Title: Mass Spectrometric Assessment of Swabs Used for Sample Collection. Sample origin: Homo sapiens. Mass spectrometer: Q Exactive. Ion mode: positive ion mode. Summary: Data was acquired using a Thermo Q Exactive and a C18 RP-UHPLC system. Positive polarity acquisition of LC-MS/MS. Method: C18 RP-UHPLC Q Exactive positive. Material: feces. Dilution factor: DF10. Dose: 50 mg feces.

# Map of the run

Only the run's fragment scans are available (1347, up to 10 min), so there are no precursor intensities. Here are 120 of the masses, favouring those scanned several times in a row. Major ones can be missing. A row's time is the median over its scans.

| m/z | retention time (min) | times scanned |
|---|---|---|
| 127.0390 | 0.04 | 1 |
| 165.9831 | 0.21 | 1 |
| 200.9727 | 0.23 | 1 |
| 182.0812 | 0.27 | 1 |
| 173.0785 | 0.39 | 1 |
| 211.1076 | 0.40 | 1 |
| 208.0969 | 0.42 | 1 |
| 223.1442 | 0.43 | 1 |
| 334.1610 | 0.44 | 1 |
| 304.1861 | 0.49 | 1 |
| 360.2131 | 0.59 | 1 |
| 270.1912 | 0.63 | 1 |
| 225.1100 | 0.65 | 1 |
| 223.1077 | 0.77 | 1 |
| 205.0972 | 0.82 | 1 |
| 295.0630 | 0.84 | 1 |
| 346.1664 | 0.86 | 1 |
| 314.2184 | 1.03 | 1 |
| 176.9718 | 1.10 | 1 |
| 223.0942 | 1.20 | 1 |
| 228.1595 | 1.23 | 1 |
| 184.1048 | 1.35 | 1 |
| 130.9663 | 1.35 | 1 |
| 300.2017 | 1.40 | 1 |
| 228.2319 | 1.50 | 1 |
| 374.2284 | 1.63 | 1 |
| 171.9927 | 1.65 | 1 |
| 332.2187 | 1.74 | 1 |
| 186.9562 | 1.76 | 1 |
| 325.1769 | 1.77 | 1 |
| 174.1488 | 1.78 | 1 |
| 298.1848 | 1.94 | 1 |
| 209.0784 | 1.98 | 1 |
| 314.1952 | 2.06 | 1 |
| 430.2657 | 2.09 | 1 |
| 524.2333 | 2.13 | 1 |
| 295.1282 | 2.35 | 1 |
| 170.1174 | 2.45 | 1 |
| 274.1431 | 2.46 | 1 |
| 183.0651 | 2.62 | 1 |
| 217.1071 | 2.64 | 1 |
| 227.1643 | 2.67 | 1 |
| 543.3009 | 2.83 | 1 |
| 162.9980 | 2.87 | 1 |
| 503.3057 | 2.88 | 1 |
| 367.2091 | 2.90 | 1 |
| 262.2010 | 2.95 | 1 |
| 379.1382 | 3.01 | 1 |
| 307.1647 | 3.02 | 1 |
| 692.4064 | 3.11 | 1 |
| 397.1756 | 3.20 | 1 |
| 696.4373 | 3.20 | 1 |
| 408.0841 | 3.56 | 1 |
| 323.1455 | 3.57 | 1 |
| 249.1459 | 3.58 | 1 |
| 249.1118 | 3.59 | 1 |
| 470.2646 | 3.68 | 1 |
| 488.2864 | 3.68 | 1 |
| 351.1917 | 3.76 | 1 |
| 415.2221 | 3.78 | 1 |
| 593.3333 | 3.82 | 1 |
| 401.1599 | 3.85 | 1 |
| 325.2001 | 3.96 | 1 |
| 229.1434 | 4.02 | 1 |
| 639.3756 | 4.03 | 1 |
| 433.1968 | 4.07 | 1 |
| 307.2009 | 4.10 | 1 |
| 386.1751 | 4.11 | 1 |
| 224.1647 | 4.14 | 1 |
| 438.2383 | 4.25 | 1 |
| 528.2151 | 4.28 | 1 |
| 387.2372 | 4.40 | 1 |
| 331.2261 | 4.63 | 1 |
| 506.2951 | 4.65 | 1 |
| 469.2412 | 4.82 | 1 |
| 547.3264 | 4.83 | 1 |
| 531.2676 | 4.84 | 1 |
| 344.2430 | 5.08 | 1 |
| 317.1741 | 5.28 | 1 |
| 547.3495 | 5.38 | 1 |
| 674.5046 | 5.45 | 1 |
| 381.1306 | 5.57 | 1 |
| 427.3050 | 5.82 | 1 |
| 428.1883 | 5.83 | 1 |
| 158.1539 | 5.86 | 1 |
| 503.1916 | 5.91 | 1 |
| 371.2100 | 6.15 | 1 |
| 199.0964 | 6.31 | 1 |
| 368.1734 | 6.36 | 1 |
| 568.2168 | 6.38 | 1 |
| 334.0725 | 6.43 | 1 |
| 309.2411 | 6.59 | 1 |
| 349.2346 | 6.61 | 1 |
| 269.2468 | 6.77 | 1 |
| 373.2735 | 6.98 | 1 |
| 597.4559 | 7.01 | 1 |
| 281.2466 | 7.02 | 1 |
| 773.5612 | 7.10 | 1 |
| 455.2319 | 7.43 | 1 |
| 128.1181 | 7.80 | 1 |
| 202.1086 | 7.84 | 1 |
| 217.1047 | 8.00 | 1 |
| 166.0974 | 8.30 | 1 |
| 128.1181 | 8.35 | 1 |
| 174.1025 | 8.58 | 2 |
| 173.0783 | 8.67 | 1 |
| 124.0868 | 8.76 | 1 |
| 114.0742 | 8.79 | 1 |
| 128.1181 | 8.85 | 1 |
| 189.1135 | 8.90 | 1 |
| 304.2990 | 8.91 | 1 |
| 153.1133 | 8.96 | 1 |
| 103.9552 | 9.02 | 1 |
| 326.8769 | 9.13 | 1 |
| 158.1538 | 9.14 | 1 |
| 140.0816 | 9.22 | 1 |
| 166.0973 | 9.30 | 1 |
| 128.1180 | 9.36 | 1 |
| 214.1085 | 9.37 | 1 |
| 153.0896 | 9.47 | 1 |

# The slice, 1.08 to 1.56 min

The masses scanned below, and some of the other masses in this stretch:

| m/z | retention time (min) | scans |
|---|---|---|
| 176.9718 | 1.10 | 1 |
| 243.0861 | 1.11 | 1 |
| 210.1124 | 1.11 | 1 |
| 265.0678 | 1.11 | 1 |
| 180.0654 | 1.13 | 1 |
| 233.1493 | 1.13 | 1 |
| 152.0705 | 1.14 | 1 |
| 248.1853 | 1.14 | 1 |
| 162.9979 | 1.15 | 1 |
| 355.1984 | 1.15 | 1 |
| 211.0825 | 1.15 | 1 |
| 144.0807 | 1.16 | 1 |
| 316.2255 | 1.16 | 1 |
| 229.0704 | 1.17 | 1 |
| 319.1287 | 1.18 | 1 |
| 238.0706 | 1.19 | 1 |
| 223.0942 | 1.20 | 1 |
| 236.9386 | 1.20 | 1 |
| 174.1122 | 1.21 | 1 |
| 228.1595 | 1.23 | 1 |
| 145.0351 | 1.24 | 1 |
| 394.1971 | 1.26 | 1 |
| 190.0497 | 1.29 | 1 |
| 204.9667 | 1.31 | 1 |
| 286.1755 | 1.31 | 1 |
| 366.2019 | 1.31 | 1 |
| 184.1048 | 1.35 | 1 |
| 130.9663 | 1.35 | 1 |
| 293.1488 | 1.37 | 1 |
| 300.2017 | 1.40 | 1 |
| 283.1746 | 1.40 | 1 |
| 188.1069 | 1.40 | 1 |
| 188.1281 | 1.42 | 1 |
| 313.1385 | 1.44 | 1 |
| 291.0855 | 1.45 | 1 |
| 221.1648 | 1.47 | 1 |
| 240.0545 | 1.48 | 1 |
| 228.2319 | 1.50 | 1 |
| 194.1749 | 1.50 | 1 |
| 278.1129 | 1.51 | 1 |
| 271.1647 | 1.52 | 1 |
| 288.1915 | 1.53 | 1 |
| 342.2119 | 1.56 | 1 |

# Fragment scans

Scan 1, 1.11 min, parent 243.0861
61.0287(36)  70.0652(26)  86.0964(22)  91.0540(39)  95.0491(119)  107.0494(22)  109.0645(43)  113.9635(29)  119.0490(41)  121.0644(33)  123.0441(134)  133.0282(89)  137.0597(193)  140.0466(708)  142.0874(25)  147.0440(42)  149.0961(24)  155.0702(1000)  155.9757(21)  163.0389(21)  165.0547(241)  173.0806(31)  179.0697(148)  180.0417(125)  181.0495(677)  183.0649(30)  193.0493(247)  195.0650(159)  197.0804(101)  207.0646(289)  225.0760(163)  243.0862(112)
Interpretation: C11H15O6+; most likely C11H14O6 as [M+H]+. No structure assigned. Confidence 0.99.
Fragment ions:
- 243.0862 C11H15O6+ (precursor)
- 225.0760 C11H13O5+ loss of H2O
- 207.0646 C11H11O4+ loss of 2 H2O
- 197.0804 C10H13O4+ loss of CH2O2
- 195.0650 C10H11O4+ loss of CH4O2
- 193.0493 C10H9O4+
- 181.0495 C9H9O4+ loss of C2H6O2
- 180.0417 C9H8O4+•
- 179.0697 C10H11O3+ loss of CH2O2 + H2O
- 165.0547 C9H9O3+ loss of C2H6O3
- 155.0702 C8H11O3+ loss of C3H4O3
- 147.0440 C9H7O2+
- 140.0466 C7H8O3+•
- 137.0597 C8H9O2+
- 133.0282 C8H5O2+
- 123.0441 C7H7O2+
- 119.0490 C8H7O+
- 109.0645 C7H9O+
- 95.0491 C6H7O+
Structure candidates for C11H14O6 [M+H]+, most likely first:
- 2,3-dihydroxy-1-(4-hydroxy-3,5-dimethoxyphenyl)propan-1-one, COc1cc(C(=O)C(O)CO)cc(OC)c1O (48%)
- methyl 2-hydroxy-2-(4-hydroxy-3,5-dimethoxyphenyl)acetate, COC(=O)C(O)c1cc(OC)c(O)c(OC)c1 (4%)
- other (48%)

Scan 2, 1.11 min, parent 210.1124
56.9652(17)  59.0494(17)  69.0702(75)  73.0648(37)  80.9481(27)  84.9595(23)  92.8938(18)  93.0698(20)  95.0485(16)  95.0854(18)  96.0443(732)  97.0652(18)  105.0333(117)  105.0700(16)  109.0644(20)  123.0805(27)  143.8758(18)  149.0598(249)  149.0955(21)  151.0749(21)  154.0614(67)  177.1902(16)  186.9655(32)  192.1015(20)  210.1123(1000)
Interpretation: The ion is C11H16NO3+. Confidence 0.96.
Fragment ions:
- 210.1123 C11H16NO3+ (precursor)
- 149.0598 C9H9O2+ loss of C2H7NO
- 105.0333 C7H5O+
- 96.0443 C5H6NO+
- 73.0648 C4H9O+
- 69.0702 C5H9+
Structure candidates for C11H15NO3 [M+H]+, most likely first:
- N,N-bis(2-hydroxyethyl)benzamide, O=C(c1ccccc1)N(CCO)CCO (22%)
- other (78%)

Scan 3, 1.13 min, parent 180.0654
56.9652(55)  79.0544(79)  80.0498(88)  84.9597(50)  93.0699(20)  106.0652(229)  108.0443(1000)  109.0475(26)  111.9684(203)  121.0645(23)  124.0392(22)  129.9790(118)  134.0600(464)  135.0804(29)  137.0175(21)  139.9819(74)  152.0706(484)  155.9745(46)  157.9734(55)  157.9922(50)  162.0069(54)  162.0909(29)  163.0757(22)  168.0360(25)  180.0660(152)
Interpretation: The ion is C9H10NO3+. Confidence 0.99.
Fragment ions:
- 180.0660 C9H10NO3+ (precursor)
- 152.0706 C8H10NO2+ loss of CO
- 134.0600 C8H8NO+ loss of CH2O2
- 108.0443 C6H6NO+ loss of C3H4O2
- 106.0652 C7H8N+ loss of C2H2O3
- 80.0498 C5H6N+
- 79.0544 C6H7+
Structure candidates, most likely first:
- 2-[2-formyl-5-(hydroxymethyl)pyrrol-1-yl]propanoic acid, CC(C(=O)O)n1c(C=O)ccc1CO as [M+H-H2O]+ (in silico) (8%)
- CC1C(=O)OCc2ccc(C=O)n21 as [M+H]+ (4%)
- other (88%)

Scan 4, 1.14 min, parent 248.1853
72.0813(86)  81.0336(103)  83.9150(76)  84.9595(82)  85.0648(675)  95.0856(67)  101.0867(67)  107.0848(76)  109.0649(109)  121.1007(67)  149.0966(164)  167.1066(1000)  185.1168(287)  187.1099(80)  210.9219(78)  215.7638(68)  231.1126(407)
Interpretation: C12H26NO4+; most likely C12H22O4 as [M+NH4]+. No structure assigned. Confidence 0.91.
Fragment ions:
- 185.1168 C10H17O3+
- 167.1066 C10H15O2+
- 149.0966 C10H13O+
- 121.1007 C9H13+
- 109.0649 C7H9O+
- 107.0848 C8H11+
- 95.0856 C7H11+
- 85.0648 C5H9O+
- 81.0336 C5H5O+

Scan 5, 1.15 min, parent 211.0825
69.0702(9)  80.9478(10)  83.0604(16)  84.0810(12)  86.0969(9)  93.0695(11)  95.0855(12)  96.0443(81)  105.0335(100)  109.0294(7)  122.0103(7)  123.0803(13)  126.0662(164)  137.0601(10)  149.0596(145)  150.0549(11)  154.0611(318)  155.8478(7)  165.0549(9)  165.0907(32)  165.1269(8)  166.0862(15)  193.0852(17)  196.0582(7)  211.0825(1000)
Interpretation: C8H11N4O3+; most likely C8H10N4O3 as [M+H]+. No structure assigned. Confidence 0.94.
Fragment ions:
- 211.0825 C8H11N4O3+ (precursor)
- 154.0611 C6H8N3O2+ loss of C2H3NO
- 126.0662 C5H8N3O+ loss of C3H3NO2
- 96.0443 C5H6NO+
- 83.0604 C4H7N2+
Structure candidates for C8H10N4O3 [M+H]+, most likely first:
- 1,3,7-trimethyluric acid, Cn1c(=O)c2c(nc(O)n2C)n(C)c1=O (40%)
- 1,7,9-trimethyl-3H-purine-2,6,8-trione, Cn1c(=O)[nH]c2c(c1=O)n(C)c(=O)n2C (12%)
- 1,3,9-trimethyluric acid, Cn1c(=O)c2[nH]c(=O)n(C)c2n(C)c1=O (10%)
- other (38%)

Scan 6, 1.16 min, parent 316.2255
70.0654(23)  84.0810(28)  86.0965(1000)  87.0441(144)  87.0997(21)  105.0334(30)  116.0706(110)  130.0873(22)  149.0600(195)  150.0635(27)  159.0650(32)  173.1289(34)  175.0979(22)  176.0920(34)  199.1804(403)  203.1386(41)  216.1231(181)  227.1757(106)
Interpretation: By mass alone: 116.0706 C5H10NO2+, 87.0441 C4H7O2+, 86.0965 C5H12N+. Possible markers: 86.0965 (leucine or isoleucine immonium). No confident formula. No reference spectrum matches.

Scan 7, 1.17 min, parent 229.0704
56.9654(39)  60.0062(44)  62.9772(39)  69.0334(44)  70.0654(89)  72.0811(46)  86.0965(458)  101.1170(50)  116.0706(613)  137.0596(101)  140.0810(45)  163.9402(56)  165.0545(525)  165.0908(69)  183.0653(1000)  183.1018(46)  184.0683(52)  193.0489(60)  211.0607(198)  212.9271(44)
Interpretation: Mass differences fit H2O to 211.0607, CH2O2 to 183.0653, CH2O2 + H2O to 165.0545. By mass alone: 70.0654 C4H8N+. No confident formula. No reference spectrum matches.

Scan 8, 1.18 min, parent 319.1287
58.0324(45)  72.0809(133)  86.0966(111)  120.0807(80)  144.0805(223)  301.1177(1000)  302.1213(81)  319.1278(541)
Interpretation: Best ion formula, uncertain: C16H19N2O5+. Confidence 0.81.
Fragment ions:
- 319.1278 C16H19N2O5+ (precursor)
- 301.1177 C16H17N2O4+ loss of H2O
- 144.0805 C10H10N+
- 120.0807 C8H10N+
- 86.0966 C5H12N+
- 72.0809 C4H10N+

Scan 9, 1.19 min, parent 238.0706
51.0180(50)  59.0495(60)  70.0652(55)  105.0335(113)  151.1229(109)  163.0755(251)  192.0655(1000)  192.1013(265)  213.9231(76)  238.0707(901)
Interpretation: C11H12NO5+; most likely C11H11NO5 as [M+H]+. No structure assigned. Confidence 0.91.
Fragment ions:
- 238.0707 C11H12NO5+ (precursor)
- 192.0655 C10H10NO3+ loss of CH2O2
- 163.0755 C10H11O2+ loss of CHNO3
- 105.0335 C7H5O+
- 70.0652 C4H8N+
- 59.0495 C3H7O+

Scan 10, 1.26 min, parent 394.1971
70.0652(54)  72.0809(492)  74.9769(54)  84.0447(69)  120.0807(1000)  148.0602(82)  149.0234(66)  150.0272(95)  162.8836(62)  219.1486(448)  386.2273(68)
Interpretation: C19H28N3O6+; most likely C19H27N3O6 as [M+H]+. No structure assigned. Confidence 0.97.
Fragment ions:
- 219.1486 C13H19N2O+
- 149.0234 C8H5O3+
- 148.0602 C5H10NO4+
- 120.0807 C8H10N+
- 84.0447 C4H6NO+
- 72.0809 C4H10N+
- 70.0652 C4H8N+
Structure candidates for C19H27N3O6 [M+H]+, most likely first:
- Phe-Val-Glu, CC(C)C(NC(=O)C(N)Cc1ccccc1)C(=O)NC(CCC(=O)O)C(=O)O (23%)
- Val-Phe-Glu, CC(C)C(N)C(=O)NC(Cc1ccccc1)C(=O)NC(CCC(=O)O)C(=O)O (5%)
- other (72%)

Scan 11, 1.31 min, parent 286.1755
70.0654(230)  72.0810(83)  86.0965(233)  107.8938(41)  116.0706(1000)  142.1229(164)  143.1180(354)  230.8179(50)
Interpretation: C13H24N3O4+; most likely C13H23N3O4 as [M+H]+. No structure assigned. Confidence 0.98.
Fragment ions:
- 143.1180 C7H15N2O+
- 142.1229 C8H16NO+
- 116.0706 C5H10NO2+
- 86.0965 C5H12N+
- 72.0810 C4H10N+
- 70.0654 C4H8N+
Structure candidates for C13H23N3O4 [M+H]+, most likely first:
- Gly-Ile-Pro, CCC(C)C(NC(=O)CN)C(=O)N1CCCC1C(=O)O (46%)
- Gly-Leu-Pro, CC(C)CC(NC(=O)CN)C(=O)N1CCCC1C(=O)O (4%)
- other (50%)

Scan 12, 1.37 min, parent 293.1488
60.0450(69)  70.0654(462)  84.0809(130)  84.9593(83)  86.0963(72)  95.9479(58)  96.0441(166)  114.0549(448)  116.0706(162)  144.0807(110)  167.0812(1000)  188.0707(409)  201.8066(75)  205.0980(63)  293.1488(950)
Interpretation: The ion is C15H21N2O4+. Confidence 0.99. Class: Carboxylic acids and derivatives.
Fragment ions:
- 293.1488 C15H21N2O4+ (precursor)
- 205.0980 C11H13N2O2+ loss of C4H8O2
- 188.0707 C11H10NO2+
- 167.0812 C8H11N2O2+
- 144.0807 C10H10N+
- 116.0706 C5H10NO2+
- 114.0549 C5H8NO2+
- 96.0441 C5H6NO+
- 86.0963 C5H12N+
- 84.0809 C5H10N+
- 70.0654 C4H8N+
- 60.0450 C2H6NO+

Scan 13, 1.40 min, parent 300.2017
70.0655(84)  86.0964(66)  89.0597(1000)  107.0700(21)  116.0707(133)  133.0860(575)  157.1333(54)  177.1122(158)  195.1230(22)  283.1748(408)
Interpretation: C12H26O7, seen as [M+NH4]+; assigned to Hexaethylene glycol, OCCOCCOCCOCCOCCOCCO. Confidence 0.93. Class: Organooxygen compounds.
Fragment ions:
- 283.1748 C12H27O7+ loss of NH3
- 133.0860 C6H13O3+
- 89.0597 C4H9O2+
Structure candidates for C12H26O7 [M+NH4]+, most likely first:
- Hexaethylene glycol, OCCOCCOCCOCCOCCOCCO (93%)
- other (7%)

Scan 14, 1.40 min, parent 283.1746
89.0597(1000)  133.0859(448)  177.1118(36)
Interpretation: Comes out with scan 13, and together they fit one molecule, C12H26O7, as [M+NH4]+ there and [M+H]+ here. C12H26O7, seen as [M+H]+; assigned to Hexaethylene glycol, OCCOCCOCCOCCOCCOCCO. Confidence 0.94. Class: Organooxygen compounds.
Fragment ions:
- 133.0859 C6H13O3+
- 89.0597 C4H9O2+
Structure candidates for C12H26O7 [M+H]+, most likely first:
- Hexaethylene glycol, OCCOCCOCCOCCOCCOCCO (94%)
- other (6%)

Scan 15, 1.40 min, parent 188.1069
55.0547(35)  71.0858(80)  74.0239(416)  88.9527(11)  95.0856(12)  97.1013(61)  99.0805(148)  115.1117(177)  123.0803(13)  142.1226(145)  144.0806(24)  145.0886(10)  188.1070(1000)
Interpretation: By mass alone: 144.0806 C10H10N+, 55.0547 C4H7+. No confident formula. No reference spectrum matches.

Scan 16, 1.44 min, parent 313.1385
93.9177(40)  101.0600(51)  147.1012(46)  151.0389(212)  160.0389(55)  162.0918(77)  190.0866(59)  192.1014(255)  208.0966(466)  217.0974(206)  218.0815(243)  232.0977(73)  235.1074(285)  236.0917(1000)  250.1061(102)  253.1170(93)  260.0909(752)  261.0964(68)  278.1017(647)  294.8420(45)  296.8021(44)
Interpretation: C14H21N2O6+; most likely C14H20N2O6 as [M+H]+. No structure assigned. Confidence 0.83.
Fragment ions:
- 278.1017 C14H16NO5+ loss of H2O + NH3
- 260.0909 C14H14NO4+ loss of 2 H2O + NH3
- 253.1170 C12H17N2O4+ loss of C2H4O2
- 250.1061 C13H16NO4+ loss of CH5NO2
- 236.0917 C12H14NO4+ loss of C2H7NO2
- 235.1074 C12H15N2O3+ loss of C2H6O3
- 232.0977 C13H14NO3+
- 218.0815 C12H12NO3+
- 217.0974 C12H13N2O2+
- 208.0966 C11H14NO3+
- 192.1014 C11H14NO2+
- 190.0866 C11H12NO2+
- 162.0918 C10H12NO+
- 160.0389 C9H6NO2+
- 151.0389 C8H7O3+
- 147.1012 C7H15O3+
- 101.0600 C5H9O2+

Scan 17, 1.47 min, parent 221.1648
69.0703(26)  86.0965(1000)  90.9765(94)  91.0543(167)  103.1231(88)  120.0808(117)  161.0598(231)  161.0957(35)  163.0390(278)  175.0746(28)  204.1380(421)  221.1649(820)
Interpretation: C13H21N2O+; most likely C13H20N2O as [M+H]+. No structure assigned. Confidence 0.96.
Fragment ions:
- 221.1649 C13H21N2O+ (precursor)
- 204.1380 C13H18NO+ loss of NH3
- 120.0808 C8H10N+
- 103.1231 C5H15N2+
- 91.0543 C7H7+
- 86.0965 C5H12N+
Structure candidates for C13H20N2O [M+H]+, most likely first:
- N-(5-aminopentyl)-2-phenylacetamide, NCCCCCNC(=O)Cc1ccccc1 (in silico) (23%)
- other (77%)

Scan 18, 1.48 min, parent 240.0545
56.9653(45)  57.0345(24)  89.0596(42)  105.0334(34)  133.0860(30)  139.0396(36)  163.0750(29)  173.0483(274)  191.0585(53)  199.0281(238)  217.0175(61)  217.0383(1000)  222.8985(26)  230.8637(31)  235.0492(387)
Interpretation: Likely metal adduct ion. Confidence 0.58.

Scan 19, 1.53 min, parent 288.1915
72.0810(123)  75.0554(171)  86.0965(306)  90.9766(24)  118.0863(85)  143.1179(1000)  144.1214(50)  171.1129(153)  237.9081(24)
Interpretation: C13H26N3O4+; most likely C13H25N3O4 as [M+H]+. No structure assigned. Confidence 0.98.
Fragment ions:
- 171.1129 C8H15N2O2+
- 143.1179 C7H15N2O+
- 118.0863 C5H12NO2+
- 86.0965 C5H12N+
- 75.0554 C2H7N2O+
- 72.0810 C4H10N+
Structure candidates for C13H25N3O4 [M+H]+, most likely first:
- Gly-Ile-Val, CCC(C)C(NC(=O)CN)C(=O)NC(C(=O)O)C(C)C (23%)
- Gly-Leu-Val, CC(C)CC(NC(=O)CN)C(=O)NC(C(=O)O)C(C)C (7%)
- other (70%)

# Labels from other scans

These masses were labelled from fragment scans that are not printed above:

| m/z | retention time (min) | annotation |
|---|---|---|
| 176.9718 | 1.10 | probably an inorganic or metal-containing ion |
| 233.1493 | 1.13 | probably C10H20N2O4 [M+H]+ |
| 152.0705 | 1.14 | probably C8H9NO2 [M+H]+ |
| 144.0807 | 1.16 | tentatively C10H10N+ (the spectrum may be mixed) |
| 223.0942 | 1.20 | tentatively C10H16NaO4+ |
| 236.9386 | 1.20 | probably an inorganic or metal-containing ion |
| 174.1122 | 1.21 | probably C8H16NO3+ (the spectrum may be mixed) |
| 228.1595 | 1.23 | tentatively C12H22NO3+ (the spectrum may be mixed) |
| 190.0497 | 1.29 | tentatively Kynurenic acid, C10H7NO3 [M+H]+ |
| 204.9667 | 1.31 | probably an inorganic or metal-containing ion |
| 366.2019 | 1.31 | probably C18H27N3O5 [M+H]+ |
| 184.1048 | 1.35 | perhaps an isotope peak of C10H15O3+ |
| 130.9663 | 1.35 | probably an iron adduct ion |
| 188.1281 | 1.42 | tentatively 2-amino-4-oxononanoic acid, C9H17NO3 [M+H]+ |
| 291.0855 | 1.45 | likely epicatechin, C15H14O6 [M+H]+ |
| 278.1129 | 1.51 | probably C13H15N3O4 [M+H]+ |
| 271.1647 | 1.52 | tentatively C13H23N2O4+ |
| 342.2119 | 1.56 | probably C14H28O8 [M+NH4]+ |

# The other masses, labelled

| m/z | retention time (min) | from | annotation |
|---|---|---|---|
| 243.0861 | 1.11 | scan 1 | probably C11H14O6 [M+H]+ |
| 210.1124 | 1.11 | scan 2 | C11H16NO3+ |
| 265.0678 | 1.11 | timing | probably [M+Na]+ of the molecule that gives 243.0861 (C11H14O6) |
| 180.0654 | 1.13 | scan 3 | C9H10NO3+ |
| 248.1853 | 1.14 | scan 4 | probably C12H22O4 [M+NH4]+ |
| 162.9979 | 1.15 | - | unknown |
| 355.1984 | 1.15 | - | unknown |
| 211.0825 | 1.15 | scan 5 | probably C8H10N4O3 [M+H]+ |
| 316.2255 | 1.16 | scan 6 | unknown |
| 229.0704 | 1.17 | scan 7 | unknown |
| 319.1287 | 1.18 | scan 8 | tentatively C16H19N2O5+ |
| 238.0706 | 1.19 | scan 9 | probably C11H11NO5 [M+H]+ |
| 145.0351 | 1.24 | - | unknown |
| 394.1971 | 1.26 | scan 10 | probably C19H27N3O6 [M+H]+ |
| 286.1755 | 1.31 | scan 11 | probably C13H23N3O4 [M+H]+ |
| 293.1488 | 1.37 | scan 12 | C15H21N2O4+ |
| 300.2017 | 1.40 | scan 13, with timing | probably [M+NH4]+ of the molecule that gives 283.1746 (Hexaethylene glycol), usually a lab contaminant |
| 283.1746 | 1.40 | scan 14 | Hexaethylene glycol, C12H26O7 [M+H]+, usually a lab contaminant |
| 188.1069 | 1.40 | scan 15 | unknown |
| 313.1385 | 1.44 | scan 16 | probably C14H20N2O6 [M+H]+ |
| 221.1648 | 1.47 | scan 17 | probably C13H20N2O [M+H]+ |
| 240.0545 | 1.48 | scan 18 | probably a metal adduct ion |
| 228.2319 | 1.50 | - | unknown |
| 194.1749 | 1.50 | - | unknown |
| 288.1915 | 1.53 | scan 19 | probably C13H25N3O4 [M+H]+ |

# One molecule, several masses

- At 1.11 min, 2 masses probably come from one molecule, C11H14O6: 243.0861 [M+H]+ and 265.0678 [M+Na]+.
- At 1.40 min, 2 masses probably come from one molecule, Hexaethylene glycol (C12H26O7), usually a lab contaminant: 283.1746 [M+H]+ and 300.2017 [M+NH4]+.